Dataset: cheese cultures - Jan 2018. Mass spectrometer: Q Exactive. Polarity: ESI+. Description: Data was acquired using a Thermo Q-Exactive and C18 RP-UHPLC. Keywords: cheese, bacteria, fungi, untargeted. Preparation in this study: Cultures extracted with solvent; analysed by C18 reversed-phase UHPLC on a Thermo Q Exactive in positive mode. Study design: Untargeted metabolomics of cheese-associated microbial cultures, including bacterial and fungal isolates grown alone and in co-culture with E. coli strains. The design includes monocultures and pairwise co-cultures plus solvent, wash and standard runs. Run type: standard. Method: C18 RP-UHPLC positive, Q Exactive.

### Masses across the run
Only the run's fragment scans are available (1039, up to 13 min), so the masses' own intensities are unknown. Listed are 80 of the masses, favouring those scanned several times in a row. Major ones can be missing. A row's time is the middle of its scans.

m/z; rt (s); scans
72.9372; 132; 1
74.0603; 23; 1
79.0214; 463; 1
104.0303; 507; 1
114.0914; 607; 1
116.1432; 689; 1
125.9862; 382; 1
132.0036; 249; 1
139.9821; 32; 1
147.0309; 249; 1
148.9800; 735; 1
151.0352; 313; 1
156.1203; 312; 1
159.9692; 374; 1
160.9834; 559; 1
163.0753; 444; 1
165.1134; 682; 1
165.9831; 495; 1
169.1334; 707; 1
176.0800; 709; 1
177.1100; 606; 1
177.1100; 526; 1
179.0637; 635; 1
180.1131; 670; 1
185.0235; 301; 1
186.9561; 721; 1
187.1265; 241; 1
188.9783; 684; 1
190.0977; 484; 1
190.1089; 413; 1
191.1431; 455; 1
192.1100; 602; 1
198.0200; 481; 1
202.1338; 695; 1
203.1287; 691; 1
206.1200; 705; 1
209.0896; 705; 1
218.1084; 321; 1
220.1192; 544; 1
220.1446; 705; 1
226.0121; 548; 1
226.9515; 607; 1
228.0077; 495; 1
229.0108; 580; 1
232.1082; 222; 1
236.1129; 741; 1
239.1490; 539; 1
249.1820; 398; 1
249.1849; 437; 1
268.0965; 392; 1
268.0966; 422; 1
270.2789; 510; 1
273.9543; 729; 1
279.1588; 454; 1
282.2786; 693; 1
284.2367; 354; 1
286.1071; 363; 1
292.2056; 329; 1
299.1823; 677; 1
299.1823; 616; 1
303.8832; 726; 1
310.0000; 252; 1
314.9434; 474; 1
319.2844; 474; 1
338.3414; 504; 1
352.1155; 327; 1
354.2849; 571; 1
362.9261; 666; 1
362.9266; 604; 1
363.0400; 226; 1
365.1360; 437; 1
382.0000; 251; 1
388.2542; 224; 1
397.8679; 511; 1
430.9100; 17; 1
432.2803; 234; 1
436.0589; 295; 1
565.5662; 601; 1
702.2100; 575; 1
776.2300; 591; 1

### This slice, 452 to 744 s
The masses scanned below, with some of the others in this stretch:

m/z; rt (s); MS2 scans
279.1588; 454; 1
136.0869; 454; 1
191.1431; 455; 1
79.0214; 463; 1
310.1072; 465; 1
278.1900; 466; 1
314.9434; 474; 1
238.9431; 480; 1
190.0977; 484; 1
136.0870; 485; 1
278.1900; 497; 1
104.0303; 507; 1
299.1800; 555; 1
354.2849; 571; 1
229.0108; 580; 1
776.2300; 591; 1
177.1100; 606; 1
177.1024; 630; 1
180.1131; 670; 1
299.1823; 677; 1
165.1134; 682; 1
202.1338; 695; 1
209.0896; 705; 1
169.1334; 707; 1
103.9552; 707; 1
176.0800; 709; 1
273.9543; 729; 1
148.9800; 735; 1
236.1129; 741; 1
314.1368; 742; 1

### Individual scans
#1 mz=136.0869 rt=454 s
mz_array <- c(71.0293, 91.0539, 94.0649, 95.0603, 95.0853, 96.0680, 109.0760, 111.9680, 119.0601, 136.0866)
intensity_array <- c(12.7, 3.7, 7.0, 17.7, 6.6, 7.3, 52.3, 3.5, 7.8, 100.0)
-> The ion is C7H10N3+.
Peak assignments: m/z 94.0649 C6H8N+; m/z 95.0603 C5H7N2+; m/z 109.0760 C6H9N2+; m/z 119.0601 C7H7N2+; m/z 136.0866 C7H10N3+ (precursor)

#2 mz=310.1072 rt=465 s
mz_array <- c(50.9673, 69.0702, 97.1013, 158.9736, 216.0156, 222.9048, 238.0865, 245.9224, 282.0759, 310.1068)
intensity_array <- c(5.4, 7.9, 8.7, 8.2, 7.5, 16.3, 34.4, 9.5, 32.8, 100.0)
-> Tentative composition C18H16NO4+.
Peak assignments: m/z 69.0702 C5H9+; m/z 238.0865 C15H12NO2+; m/z 282.0759 C16H12NO4+; m/z 310.1068 C18H16NO4+ (precursor)
Possible structures for C18H15NO4 [M+H]+ (probability): ethyl 4-(1,3-dioxo-4H-isoquinolin-2-yl)benzoate, CCOC(=O)c1ccc(N2C(=O)Cc3ccccc3C2=O)cc1 29%; ethyl 2-(4-hydroxyphenyl)-4-oxoquinoline-1-carboxylate, CCOC(=O)n1c(-c2ccc(O)cc2)cc(=O)c2ccccc21 8%; something else 63%

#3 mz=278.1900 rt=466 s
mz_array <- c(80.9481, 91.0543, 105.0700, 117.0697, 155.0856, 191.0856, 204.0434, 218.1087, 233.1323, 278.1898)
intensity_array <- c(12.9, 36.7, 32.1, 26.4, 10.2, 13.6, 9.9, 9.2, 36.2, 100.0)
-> The ion is C20H24N+. Class: Dibenzocycloheptenes.
Peak assignments: m/z 91.0543 C7H7+; m/z 105.0700 C8H9+; m/z 117.0697 C9H9+; m/z 155.0856 C12H11+; m/z 191.0856 C15H11+; m/z 218.1087 C17H14+•; m/z 233.1323 C18H17+; m/z 278.1898 C20H24N+ (precursor)

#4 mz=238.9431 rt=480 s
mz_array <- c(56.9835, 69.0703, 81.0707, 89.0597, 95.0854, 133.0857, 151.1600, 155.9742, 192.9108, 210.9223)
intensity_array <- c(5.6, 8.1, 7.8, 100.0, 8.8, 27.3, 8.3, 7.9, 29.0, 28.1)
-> Unknown.

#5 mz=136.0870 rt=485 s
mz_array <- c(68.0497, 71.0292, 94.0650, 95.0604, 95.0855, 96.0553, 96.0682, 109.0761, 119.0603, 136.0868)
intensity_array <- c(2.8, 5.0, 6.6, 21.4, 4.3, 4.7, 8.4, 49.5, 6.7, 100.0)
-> The ion is C7H10N3+.
Peak assignments: m/z 68.0497 C4H6N+; m/z 94.0650 C6H8N+; m/z 95.0604 C5H7N2+; m/z 96.0553 C4H6N3+; m/z 109.0761 C6H9N2+; m/z 119.0603 C7H7N2+; m/z 136.0868 C7H10N3+ (precursor)

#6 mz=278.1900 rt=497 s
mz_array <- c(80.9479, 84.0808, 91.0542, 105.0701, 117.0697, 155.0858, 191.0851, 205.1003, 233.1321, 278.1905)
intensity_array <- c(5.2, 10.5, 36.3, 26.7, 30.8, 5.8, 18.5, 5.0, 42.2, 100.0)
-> The ion is C20H24N+. Class: Dibenzocycloheptenes.
Peak assignments: m/z 84.0808 C5H10N+; m/z 91.0542 C7H7+; m/z 105.0701 C8H9+; m/z 117.0697 C9H9+; m/z 155.0858 C12H11+; m/z 191.0851 C15H11+; m/z 205.1003 C16H13+; m/z 233.1321 C18H17+; m/z 278.1905 C20H24N+ (precursor)

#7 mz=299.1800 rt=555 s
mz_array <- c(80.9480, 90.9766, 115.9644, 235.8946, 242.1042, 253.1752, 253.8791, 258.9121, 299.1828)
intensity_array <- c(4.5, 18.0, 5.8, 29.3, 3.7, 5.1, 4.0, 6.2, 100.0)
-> Likely inorganic or metal-containing ion.

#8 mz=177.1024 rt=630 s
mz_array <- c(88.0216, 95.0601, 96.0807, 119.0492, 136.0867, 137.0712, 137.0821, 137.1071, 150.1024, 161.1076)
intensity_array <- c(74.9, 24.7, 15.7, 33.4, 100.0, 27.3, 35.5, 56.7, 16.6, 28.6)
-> Tentative composition C10H13N2O+. The call may need more than this one scan.

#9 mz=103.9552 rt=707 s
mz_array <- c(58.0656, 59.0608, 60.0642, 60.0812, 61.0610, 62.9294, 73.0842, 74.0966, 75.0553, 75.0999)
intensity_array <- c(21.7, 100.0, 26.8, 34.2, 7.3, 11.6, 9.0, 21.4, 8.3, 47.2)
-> Unassigned.

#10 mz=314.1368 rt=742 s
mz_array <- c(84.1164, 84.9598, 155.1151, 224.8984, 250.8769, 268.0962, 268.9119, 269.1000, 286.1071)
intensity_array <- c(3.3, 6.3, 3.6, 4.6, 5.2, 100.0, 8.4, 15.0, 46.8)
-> [M+H]+ of C18H19NO4; best candidate, uncertain: Coumarin 314, CCOC(=O)c1cc2cc3c4c(c2oc1=O)CCCN4CCC3. A better scan would help confirm this.
Peak assignments: m/z 268.0962 C16H14NO3+; m/z 286.1071 C16H16NO4+
Possible structures for C18H19NO4 [M+H]+ (probability): Coumarin 314, CCOC(=O)c1cc2cc3c4c(c2oc1=O)CCCN4CCC3 60%; something else 40%

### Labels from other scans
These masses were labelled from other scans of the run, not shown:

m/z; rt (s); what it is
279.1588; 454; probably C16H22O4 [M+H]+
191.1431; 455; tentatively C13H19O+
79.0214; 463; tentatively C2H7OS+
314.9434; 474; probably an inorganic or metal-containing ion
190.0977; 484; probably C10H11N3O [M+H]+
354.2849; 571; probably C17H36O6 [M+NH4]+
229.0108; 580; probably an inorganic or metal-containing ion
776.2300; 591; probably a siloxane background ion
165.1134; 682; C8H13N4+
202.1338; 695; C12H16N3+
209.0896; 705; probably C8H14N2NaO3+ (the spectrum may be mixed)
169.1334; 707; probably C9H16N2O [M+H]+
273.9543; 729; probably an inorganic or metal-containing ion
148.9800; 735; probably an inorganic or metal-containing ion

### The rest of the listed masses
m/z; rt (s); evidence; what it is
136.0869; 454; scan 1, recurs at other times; C7H10N3+ (perhaps background, or a peak's tail)
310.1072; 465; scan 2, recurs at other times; tentatively C18H16NO4+ (perhaps background, or a peak's tail)
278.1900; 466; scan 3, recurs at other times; C20H24N+ (perhaps background, or a peak's tail)
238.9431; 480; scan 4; unknown
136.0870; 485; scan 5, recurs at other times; C7H10N3+ (perhaps background, or a peak's tail)
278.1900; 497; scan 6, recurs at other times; C20H24N+ (perhaps background, or a peak's tail)
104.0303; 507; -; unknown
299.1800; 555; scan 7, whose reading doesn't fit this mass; unknown
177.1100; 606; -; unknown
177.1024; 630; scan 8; tentatively C10H13N2O+
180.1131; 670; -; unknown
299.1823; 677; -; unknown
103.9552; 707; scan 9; unknown
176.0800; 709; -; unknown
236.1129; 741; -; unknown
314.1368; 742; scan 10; tentatively Coumarin 314, C18H19NO4 [M+H]+, usually a lab contaminant